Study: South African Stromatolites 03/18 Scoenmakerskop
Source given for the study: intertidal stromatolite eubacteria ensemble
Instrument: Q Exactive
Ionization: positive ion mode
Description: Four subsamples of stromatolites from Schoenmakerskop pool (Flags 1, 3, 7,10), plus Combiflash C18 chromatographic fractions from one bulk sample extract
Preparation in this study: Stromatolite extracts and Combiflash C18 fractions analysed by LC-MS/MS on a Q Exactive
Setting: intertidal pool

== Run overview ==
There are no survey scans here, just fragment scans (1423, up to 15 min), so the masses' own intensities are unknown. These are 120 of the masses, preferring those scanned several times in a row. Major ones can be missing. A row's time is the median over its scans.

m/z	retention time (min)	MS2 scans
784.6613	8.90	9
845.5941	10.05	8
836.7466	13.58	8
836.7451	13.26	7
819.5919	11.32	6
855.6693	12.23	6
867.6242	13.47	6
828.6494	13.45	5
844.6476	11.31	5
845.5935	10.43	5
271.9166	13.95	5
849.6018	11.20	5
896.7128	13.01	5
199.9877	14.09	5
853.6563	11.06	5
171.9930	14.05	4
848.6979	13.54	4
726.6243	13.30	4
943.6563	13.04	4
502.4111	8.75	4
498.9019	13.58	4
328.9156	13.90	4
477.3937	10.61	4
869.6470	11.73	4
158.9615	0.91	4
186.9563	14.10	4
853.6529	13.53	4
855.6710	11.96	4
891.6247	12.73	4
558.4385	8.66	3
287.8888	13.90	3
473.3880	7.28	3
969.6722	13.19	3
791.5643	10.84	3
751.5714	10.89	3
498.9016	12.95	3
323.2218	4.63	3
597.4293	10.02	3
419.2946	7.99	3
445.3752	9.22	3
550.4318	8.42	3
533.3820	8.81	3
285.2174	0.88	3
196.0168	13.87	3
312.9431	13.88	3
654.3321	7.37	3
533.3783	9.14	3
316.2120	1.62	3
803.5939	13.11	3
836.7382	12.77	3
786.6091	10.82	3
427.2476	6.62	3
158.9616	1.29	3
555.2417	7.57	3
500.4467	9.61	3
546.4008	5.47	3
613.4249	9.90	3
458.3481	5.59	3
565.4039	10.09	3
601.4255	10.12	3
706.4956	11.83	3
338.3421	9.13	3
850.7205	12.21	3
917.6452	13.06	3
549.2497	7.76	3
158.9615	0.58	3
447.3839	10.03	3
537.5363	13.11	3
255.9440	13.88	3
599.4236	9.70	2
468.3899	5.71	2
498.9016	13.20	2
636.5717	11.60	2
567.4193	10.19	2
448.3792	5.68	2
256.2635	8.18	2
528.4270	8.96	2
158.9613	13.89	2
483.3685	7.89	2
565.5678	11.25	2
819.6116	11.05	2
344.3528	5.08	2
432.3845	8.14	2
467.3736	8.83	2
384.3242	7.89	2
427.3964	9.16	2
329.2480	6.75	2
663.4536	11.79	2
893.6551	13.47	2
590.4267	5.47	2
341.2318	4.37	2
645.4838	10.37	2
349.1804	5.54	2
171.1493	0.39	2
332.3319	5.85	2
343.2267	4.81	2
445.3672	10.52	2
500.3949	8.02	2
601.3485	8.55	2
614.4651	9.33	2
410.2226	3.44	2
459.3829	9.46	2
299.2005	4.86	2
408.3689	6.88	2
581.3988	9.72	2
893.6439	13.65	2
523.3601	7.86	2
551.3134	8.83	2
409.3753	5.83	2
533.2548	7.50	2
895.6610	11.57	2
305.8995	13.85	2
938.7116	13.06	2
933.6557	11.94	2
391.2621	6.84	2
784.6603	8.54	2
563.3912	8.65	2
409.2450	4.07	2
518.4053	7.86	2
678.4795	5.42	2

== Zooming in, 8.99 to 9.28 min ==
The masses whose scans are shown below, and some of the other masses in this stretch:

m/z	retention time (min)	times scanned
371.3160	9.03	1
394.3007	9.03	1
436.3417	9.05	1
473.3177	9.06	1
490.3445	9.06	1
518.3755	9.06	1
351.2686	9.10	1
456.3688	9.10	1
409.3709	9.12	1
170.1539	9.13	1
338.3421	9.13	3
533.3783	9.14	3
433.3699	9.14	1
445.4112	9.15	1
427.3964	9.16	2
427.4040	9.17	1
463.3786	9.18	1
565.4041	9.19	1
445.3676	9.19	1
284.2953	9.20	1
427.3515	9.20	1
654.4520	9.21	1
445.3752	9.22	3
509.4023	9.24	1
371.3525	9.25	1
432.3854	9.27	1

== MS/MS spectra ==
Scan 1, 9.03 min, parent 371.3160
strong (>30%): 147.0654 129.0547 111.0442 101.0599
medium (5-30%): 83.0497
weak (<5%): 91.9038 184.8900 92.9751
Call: Likely Di(2-ethylhexyl) adipate, CCCCC(CC)COC(=O)CCCCC(=O)OCC(CC)CCCC (C22H42O4, [M+H]+). Confidence 0.71. Likely class: Fatty Acyls.
Peak assignments: 83.0497 C5H7O+ | 101.0599 C5H9O2+ | 111.0442 C6H7O2+ | 129.0547 C6H9O3+ | 147.0654 C6H11O4+
Ranked candidates for C22H42O4 [M+H]+: Di(2-ethylhexyl) adipate, CCCCC(CC)COC(=O)CCCCC(=O)OCC(CC)CCCC: 71% | bis(2,2,4-trimethylpentyl) hexanedioate, CC(C)CC(C)(C)COC(=O)CCCCC(=O)OCC(C)(C)CC(C)C: 5% | Dioctyl adipate, CCCCCCCCOC(=O)CCCCC(=O)OCCCCCCCC: 4% | something else: 20%

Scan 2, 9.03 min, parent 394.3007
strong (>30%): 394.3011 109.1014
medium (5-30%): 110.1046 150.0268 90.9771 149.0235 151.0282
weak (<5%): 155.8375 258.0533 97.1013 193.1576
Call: Small ions: 109.1014 C8H13+, 97.1013 C7H13+. No formula scored well. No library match.

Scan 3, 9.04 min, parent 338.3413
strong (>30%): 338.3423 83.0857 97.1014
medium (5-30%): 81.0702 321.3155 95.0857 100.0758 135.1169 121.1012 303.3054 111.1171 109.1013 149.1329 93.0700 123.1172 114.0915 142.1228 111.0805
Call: C22H44NO+; most likely C22H43NO as [M+H]+. No structure assigned. Confidence 0.96. Likely class: Fatty Acyls.
Peak assignments: 81.0702 C6H9+ | 83.0857 C6H11+ | 93.0700 C7H9+ | 95.0857 C7H11+ | 97.1014 C7H13+ | 100.0758 C5H10NO+ | 109.1013 C8H13+ | 111.0805 C7H11O+ | 111.1171 C8H15+ | 114.0915 C6H12NO+ | 121.1012 C9H13+ | 123.1172 C9H15+ | 135.1169 C10H15+ | 142.1228 C8H16NO+ (loss of C14H28) | 149.1329 C11H17+ | 303.3054 C22H39+ (loss of H2O + NH3) | 321.3155 C22H41O+ (loss of NH3) | 338.3423 C22H44NO+ precursor

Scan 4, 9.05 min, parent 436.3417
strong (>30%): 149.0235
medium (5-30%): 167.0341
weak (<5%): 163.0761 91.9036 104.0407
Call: The ion is C26H46NO4+. Confidence 0.90. Likely class: Benzene and substituted derivatives. A better scan would help confirm this.
Peak assignments: 149.0235 C8H5O3+ | 163.0761 C10H11O2+ | 167.0341 C8H7O4+
Ranked candidates for C26H42O4 [M+NH4]+: Dinonyl phthalate, CCCCCCCCCOC(=O)c1ccccc1C(=O)OCCCCCCCCC: 24% | 2-octadecoxycarbonylbenzoic acid, CCCCCCCCCCCCCCCCCCOC(=O)c1ccccc1C(=O)O: 6% | Octyl decyl phthalate, CCCCCCCCCCOC(=O)c1ccccc1C(=O)OCCCCCCCC: 5% | 2-(16-methylheptadecan-7-yloxycarbonyl)benzoic acid, CCCCCCC(CCCCCCCCC(C)C)OC(=O)c1ccccc1C(=O)O: 4% | 2-(11-methylheptadecoxycarbonyl)benzoic acid, CCCCCCC(C)CCCCCCCCCCOC(=O)c1ccccc1C(=O)O: 3% | something else: 58%

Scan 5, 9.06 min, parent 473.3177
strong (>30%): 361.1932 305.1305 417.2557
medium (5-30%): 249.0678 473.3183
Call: C29H46O3P+; most likely C29H45O3P as [M+H]+. No structure assigned. Confidence 0.93. Likely class: Benzene and substituted derivatives.
Peak assignments: 249.0678 C13H14O3P+ | 305.1305 C17H22O3P+ (loss of C12H24) | 361.1932 C21H30O3P+ (loss of C8H16) | 417.2557 C25H38O3P+ (loss of C4H8) | 473.3183 C29H46O3P+ precursor
Ranked candidates for C29H45O3P [M+H]+: CC(C)(C)c1ccc(OP(C)(=O)Oc2ccc(C(C)(C)C)cc2C(C)(C)C)c(C(C)(C)C)c1: 25% | bis(2,4-ditert-butylphenyl) methyl phosphite, COP(Oc1ccc(C(C)(C)C)cc1C(C)(C)C)Oc1ccc(C(C)(C)C)cc1C(C)(C)C: 14% | Cc1cc(C(C)(C)C)c(OP(O)Oc2ccc(C(C)(C)C)cc2C(C)(C)C)c(C(C)(C)C)c1: 11% | something else: 50%

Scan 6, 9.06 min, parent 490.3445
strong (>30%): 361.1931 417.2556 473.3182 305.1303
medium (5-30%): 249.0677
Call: Elutes with scan 5, and the two masses fit one molecule, C29H45O3P, as [M+H]+ there and [M+NH4]+ here. So this ion is probably C29H49NO3P+.
Peak assignments: 249.0677 C13H14O3P+ | 305.1303 C17H22O3P+ (loss of C12H27N) | 361.1931 C21H30O3P+ (loss of C8H19N) | 417.2556 C25H38O3P+ (loss of C4H11N) | 473.3182 C29H46O3P+ (loss of NH3)

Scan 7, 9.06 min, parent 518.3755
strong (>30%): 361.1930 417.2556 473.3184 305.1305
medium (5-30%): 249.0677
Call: Losses from the precursor: C2H7N to 473.3184. Ranked ion formulas (unconfirmed): C31H53NO3P+, score 0.16. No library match.

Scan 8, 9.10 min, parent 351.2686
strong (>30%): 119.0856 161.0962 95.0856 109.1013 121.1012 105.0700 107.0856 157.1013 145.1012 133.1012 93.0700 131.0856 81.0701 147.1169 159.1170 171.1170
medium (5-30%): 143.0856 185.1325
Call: The ion is C25H35O+. Confidence 1.00. Likely class: Prenol lipids.
Peak assignments: 81.0701 C6H9+ | 93.0700 C7H9+ | 95.0856 C7H11+ | 105.0700 C8H9+ | 107.0856 C8H11+ | 109.1013 C8H13+ | 119.0856 C9H11+ | 121.1012 C9H13+ | 131.0856 C10H11+ | 133.1012 C10H13+ | 143.0856 C11H11+ | 145.1012 C11H13+ | 147.1169 C11H15+ | 157.1013 C12H13+ (loss of C13H22O) | 159.1170 C12H15+ (loss of C13H20O) | 161.0962 C11H13O+ (loss of C14H22) | 171.1170 C13H15+ (loss of C12H20O) | 185.1325 C14H17+ (loss of C11H18O)

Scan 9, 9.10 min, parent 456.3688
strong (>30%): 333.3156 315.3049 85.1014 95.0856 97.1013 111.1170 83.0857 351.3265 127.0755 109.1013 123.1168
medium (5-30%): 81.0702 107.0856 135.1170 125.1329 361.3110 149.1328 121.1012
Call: C26H50NO5+; most likely C26H46O5 as [M+NH4]+. No structure assigned. Confidence 0.98.
Peak assignments: 81.0702 C6H9+ | 83.0857 C6H11+ | 85.1014 C6H13+ | 95.0856 C7H11+ | 97.1013 C7H13+ | 107.0856 C8H11+ | 109.1013 C8H13+ | 111.1170 C8H15+ | 121.1012 C9H13+ | 123.1168 C9H15+ | 125.1329 C9H17+ | 127.0755 C7H11O2+ | 135.1170 C10H15+ | 149.1328 C11H17+ | 315.3049 C23H39+ | 333.3156 C23H41O+ (loss of C3H9NO4) | 351.3265 C23H43O2+ (loss of C3H7NO3) | 361.3110 C24H41O2+

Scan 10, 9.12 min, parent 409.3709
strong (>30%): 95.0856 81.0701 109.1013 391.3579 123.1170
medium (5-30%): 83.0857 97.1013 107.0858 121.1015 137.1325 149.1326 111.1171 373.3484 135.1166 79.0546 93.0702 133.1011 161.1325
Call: Small ions: 161.1325 C12H17+, 149.1326 C11H17+, 137.1325 C10H17+, 135.1166 C10H15+, 133.1011 C10H13+, 123.1170 C9H15+, 121.1015 C9H13+, 111.1171 C8H15+, 109.1013 C8H13+, 107.0858 C8H11+, 97.1013 C7H13+, 95.0856 C7H11+, 93.0702 C7H9+, 83.0857 C6H11+, 81.0701 C6H9+, 79.0546 C6H7+. No formula scored well. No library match.

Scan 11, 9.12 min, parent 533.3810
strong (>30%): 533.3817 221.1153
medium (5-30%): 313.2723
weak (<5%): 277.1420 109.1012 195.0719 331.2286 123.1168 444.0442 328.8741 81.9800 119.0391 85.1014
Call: Small ions: 123.1168 C9H15+, 109.1012 C8H13+, 85.1014 C6H13+. No formula scored well. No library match.

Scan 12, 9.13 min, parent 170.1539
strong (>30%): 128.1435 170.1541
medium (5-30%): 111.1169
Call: C10H20NO+; most likely C10H19NO as [M+H]+. No structure assigned. Confidence 0.90.
Peak assignments: 111.1169 C8H15+ (loss of C2H5NO) | 128.1435 C8H18N+ (loss of C2H2O) | 170.1541 C10H20NO+ precursor

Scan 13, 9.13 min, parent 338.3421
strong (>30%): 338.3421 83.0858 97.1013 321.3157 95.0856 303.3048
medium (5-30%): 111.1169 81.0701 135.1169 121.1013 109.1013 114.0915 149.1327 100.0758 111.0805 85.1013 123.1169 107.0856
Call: C22H44NO+; most likely C22H43NO as [M+H]+. No structure assigned. Confidence 0.98. Likely class: Fatty Acyls.
Peak assignments: 81.0701 C6H9+ | 83.0858 C6H11+ | 85.1013 C6H13+ | 95.0856 C7H11+ | 97.1013 C7H13+ | 100.0758 C5H10NO+ | 107.0856 C8H11+ | 109.1013 C8H13+ | 111.0805 C7H11O+ | 111.1169 C8H15+ | 114.0915 C6H12NO+ | 121.1013 C9H13+ | 123.1169 C9H15+ | 135.1169 C10H15+ | 149.1327 C11H17+ | 303.3048 C22H39+ (loss of H2O + NH3) | 321.3157 C22H41O+ (loss of NH3) | 338.3421 C22H44NO+ precursor

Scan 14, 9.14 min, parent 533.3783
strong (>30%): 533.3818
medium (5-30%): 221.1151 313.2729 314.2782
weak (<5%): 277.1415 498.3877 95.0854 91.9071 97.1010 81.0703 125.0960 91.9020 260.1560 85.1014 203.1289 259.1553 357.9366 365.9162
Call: Small ions: 97.1010 C7H13+, 95.0854 C7H11+, 85.1014 C6H13+, 81.0703 C6H9+. No formula scored well. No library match.

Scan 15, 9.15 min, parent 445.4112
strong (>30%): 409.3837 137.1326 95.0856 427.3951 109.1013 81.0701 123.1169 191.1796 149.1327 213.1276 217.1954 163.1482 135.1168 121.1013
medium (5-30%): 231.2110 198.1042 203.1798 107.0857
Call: Small ions: 163.1482 C12H19+, 149.1327 C11H17+, 137.1326 C10H17+, 135.1168 C10H15+, 123.1169 C9H15+, 121.1013 C9H13+, 109.1013 C8H13+, 107.0857 C8H11+, 95.0856 C7H11+, 81.0701 C6H9+. No formula scored well. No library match.

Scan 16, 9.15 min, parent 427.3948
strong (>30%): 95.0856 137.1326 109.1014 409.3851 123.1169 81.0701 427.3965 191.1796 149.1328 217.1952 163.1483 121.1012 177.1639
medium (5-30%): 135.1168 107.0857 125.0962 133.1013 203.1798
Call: The ion is C30H51O+. Confidence 1.00. Likely class: Prenol lipids.
Peak assignments: 81.0701 C6H9+ | 95.0856 C7H11+ | 107.0857 C8H11+ | 109.1014 C8H13+ | 121.1012 C9H13+ | 123.1169 C9H15+ | 125.0962 C8H13O+ | 133.1013 C10H13+ | 135.1168 C10H15+ | 137.1326 C10H17+ | 149.1328 C11H17+ | 163.1483 C12H19+ | 177.1639 C13H21+ | 191.1796 C14H23+ | 203.1798 C15H23+ | 217.1952 C16H25+ | 409.3851 C30H49+ (loss of H2O) | 427.3965 C30H51O+ precursor

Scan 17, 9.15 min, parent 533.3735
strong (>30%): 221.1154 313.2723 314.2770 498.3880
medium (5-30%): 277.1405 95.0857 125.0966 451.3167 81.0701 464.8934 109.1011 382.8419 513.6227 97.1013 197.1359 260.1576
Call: Small ions: 125.0966 C8H13O+, 109.1011 C8H13+, 97.1013 C7H13+, 95.0857 C7H11+, 81.0701 C6H9+. No formula scored well. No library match.

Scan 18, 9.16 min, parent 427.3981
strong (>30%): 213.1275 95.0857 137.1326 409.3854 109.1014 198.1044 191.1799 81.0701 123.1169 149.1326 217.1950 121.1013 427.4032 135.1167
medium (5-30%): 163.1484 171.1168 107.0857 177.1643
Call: Small ions: 171.1168 C13H15+, 163.1484 C12H19+, 149.1326 C11H17+, 137.1326 C10H17+, 135.1167 C10H15+, 123.1169 C9H15+, 121.1013 C9H13+, 109.1014 C8H13+, 107.0857 C8H11+, 95.0857 C7H11+, 81.0701 C6H9+. Ranked ion formulas (unconfirmed): C27H55OS+, score 0.29. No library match.

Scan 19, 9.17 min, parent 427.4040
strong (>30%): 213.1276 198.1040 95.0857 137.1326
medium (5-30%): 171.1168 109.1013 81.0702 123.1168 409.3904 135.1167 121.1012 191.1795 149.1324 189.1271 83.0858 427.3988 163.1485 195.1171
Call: Small ions: 171.1168 C13H15+, 163.1485 C12H19+, 149.1324 C11H17+, 137.1326 C10H17+, 135.1167 C10H15+, 123.1168 C9H15+, 121.1012 C9H13+, 109.1013 C8H13+, 95.0857 C7H11+, 83.0858 C6H11+, 81.0702 C6H9+. No formula scored well. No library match.

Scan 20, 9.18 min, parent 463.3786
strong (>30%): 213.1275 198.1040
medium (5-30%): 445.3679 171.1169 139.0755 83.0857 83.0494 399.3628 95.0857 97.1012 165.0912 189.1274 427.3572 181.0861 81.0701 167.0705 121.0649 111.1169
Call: The ion is C29H51O4+. Confidence 0.92.
Peak assignments: 81.0701 C6H9+ | 83.0494 C5H7O+ | 83.0857 C6H11+ | 95.0857 C7H11+ | 97.1012 C7H13+ | 111.1169 C8H15+ | 121.0649 C8H9O+ | 139.0755 C8H11O2+ | 165.0912 C10H13O2+ | 167.0705 C9H11O3+ | 171.1169 C13H15+ | 181.0861 C10H13O3+ | 189.1274 C13H17O+ | 198.1040 C14H14O+• | 213.1275 C15H17O+ | 399.3628 C28H47O+ (loss of CH2O2 + H2O) | 427.3572 C29H47O2+ (loss of 2 H2O) | 445.3679 C29H49O3+ (loss of H2O)

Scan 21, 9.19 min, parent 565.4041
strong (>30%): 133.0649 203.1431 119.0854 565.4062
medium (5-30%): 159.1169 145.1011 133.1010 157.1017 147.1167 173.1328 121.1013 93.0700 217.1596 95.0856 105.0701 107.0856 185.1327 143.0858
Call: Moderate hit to Canthaxanthin (Euglenanone), CC(C=CC=C(C)C=CC1=C(C)C(=O)CCC1(C)C)=CC=CC=C(C)C=CC=C(C)C=CC1=C(C)C(=O)CCC1(C)C; C40H52O2 as [M+H]+. The formula is firmer than the structure. Compound class: Prenol lipids.
Peak assignments: 93.0700 C7H9+ | 95.0856 C7H11+ | 105.0701 C8H9+ | 107.0856 C8H11+ | 119.0854 C9H11+ | 121.1013 C9H13+ | 133.0649 C9H9O+ | 133.1010 C10H13+ | 143.0858 C11H11+ | 145.1011 C11H13+ | 147.1167 C11H15+ | 157.1017 C12H13+ | 159.1169 C12H15+ | 173.1328 C13H17+ | 185.1327 C14H17+ | 203.1431 C14H19O+ | 565.4062 C40H53O2+ precursor

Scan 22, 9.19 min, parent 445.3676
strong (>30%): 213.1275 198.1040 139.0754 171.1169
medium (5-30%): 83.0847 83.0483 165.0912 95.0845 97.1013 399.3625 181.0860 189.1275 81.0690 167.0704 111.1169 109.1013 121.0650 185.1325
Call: The ion is C29H49O3+. Confidence 0.97.
Peak assignments: 81.0690 C6H9+ | 83.0483 C5H7O+ | 83.0847 C6H11+ | 97.1013 C7H13+ | 109.1013 C8H13+ | 111.1169 C8H15+ | 121.0650 C8H9O+ | 139.0754 C8H11O2+ | 165.0912 C10H13O2+ | 167.0704 C9H11O3+ | 171.1169 C13H15+ | 181.0860 C10H13O3+ | 185.1325 C14H17+ | 189.1275 C13H17O+ | 198.1040 C14H14O+• | 213.1275 C15H17O+ | 399.3625 C28H47O+ (loss of CH2O2)

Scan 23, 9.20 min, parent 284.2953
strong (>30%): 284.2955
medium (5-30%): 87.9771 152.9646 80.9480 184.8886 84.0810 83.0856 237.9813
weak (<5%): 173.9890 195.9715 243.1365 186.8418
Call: C18H38NO+; most likely C18H37NO as [M+H]+. No structure assigned.

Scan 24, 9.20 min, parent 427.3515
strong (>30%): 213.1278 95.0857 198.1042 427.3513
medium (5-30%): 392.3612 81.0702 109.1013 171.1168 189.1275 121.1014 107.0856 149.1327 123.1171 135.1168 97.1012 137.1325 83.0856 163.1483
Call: Small ions: 171.1168 C13H15+, 163.1483 C12H19+, 149.1327 C11H17+, 137.1325 C10H17+, 135.1168 C10H15+, 123.1171 C9H15+, 121.1014 C9H13+, 109.1013 C8H13+, 107.0856 C8H11+, 97.1012 C7H13+, 95.0857 C7H11+, 83.0856 C6H11+, 81.0702 C6H9+. Ranked ion formulas (unconfirmed): C24H47N2O4+, score 0.23. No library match.

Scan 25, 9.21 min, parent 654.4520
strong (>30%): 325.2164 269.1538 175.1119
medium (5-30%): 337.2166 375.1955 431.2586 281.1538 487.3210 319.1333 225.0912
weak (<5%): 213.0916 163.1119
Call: [M+NH4]+ of C43H56O4; a weak lead is CC(C)(C)c1ccc(O)c(Cc2cc(C(C)(C)C)cc(Cc3cc(C(C)(C)C)cc(Cc4cc(C(C)(C)C)ccc4O)c3O)c2O)c1 or something close to it. Confidence 0.50. Likely class: Benzene and substituted derivatives.
Peak assignments: 163.1119 C11H15O+ | 175.1119 C12H15O+ | 213.0916 C14H13O2+ | 225.0912 C15H13O2+ | 269.1538 C18H21O2+ | 281.1538 C19H21O2+ | 319.1333 C21H19O3+ | 325.2164 C22H29O2+ | 337.2166 C23H29O2+ | 375.1955 C25H27O3+ | 431.2586 C29H35O3+ | 487.3210 C33H43O3+ (loss of C10H17NO)
Ranked candidates for C43H56O4 [M+NH4]+: CC(C)(C)c1ccc(O)c(Cc2cc(C(C)(C)C)cc(Cc3cc(C(C)(C)C)cc(Cc4cc(C(C)(C)C)ccc4O)c3O)c2O)c1: 28% | CC(C)(C)c1cc(Cc2ccc(O)c(C(C)(C)C)c2)c(O)c(Cc2cc(C(C)(C)C)cc(Cc3ccc(O)c(C(C)(C)C)c3)c2O)c1: 6% | CC(C)(C)c1cc(C(c2ccc(O)c(C(C)(C)C)c2)C(C)(c2ccc(O)c(C(C)(C)C)c2)c2ccc(O)c(C(C)(C)C)c2)ccc1O: 4% | something else: 62%

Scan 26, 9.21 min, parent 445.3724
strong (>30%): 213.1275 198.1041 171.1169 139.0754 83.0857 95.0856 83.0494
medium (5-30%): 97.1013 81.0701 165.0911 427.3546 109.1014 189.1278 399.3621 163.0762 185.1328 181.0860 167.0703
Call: Small ions: 171.1169 C13H15+, 109.1014 C8H13+, 97.1013 C7H13+, 95.0856 C7H11+, 83.0857 C6H11+, 83.0494 C5H7O+, 81.0701 C6H9+. Ranked ion formulas (unconfirmed): C26H53O3S+, score 0.13. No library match.

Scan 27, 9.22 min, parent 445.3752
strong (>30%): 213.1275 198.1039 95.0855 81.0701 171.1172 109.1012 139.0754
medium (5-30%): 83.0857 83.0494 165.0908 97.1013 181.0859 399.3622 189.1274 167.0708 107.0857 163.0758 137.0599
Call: Small ions: 171.1172 C13H15+, 167.0708 C9H11O3+, 109.1012 C8H13+, 107.0857 C8H11+, 97.1013 C7H13+, 95.0855 C7H11+, 83.0857 C6H11+, 83.0494 C5H7O+, 81.0701 C6H9+. Ranked ion formulas (unconfirmed): C23H49N4O4+, score 0.12. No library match.

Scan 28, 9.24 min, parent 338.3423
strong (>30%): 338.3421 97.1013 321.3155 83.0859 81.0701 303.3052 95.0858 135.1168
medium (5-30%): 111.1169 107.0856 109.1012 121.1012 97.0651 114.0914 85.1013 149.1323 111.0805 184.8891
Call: C22H44NO+; most likely C22H43NO as [M+H]+. No structure assigned. Confidence 0.96. Likely class: Fatty Acyls.
Peak assignments: 81.0701 C6H9+ | 83.0859 C6H11+ | 85.1013 C6H13+ | 95.0858 C7H11+ | 97.0651 C6H9O+ | 97.1013 C7H13+ | 107.0856 C8H11+ | 109.1012 C8H13+ | 111.0805 C7H11O+ | 111.1169 C8H15+ | 114.0914 C6H12NO+ | 121.1012 C9H13+ | 135.1168 C10H15+ | 149.1323 C11H17+ | 303.3052 C22H39+ (loss of H2O + NH3) | 321.3155 C22H41O+ (loss of NH3) | 338.3421 C22H44NO+ precursor

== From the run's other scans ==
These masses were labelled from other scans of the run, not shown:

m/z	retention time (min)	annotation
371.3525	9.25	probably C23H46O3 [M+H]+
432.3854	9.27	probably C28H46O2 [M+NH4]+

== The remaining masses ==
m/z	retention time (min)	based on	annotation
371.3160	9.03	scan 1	likely Di(2-ethylhexyl) adipate, C22H42O4 [M+H]+, usually a lab contaminant
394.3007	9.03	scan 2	no label
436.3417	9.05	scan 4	probably C26H46NO4+
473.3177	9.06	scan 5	probably C29H45O3P [M+H]+
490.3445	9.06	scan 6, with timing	probably [M+NH4]+ of the molecule that gives 473.3177 (C29H45O3P)
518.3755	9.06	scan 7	no label
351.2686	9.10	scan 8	C25H35O+
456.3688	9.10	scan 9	probably C26H46O5 [M+NH4]+
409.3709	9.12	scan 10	no label
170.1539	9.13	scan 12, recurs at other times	probably C10H19NO [M+H]+ (perhaps background, or a peak's tail)
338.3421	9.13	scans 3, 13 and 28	probably C22H43NO [M+H]+
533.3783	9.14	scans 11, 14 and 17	no label
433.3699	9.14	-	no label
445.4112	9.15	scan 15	no label
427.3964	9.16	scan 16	C30H51O+
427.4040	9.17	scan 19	no label
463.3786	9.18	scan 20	C29H51O4+
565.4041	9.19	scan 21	tentatively Canthaxanthin (Euglenanone) or an isomer, C40H52O2 [M+H]+
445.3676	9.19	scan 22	C29H49O3+
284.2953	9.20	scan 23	probably C18H37NO [M+H]+
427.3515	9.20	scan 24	no label
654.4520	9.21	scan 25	tentatively CC(C)(C)c1ccc(O)c(Cc2cc(C(C)(C)C)cc(Cc3cc(C(C)(C)C)cc(Cc4cc(C(C)(C)C)ccc4O)c3O)c2O)c1 or an isomer, C43H56O4 [M+NH4]+, usually a lab contaminant
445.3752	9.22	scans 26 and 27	no label
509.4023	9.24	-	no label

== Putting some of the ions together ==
- At 9.06 min, 2 masses probably come from one molecule, C29H45O3P: 473.3177 [M+H]+ and 490.3445 [M+NH4]+.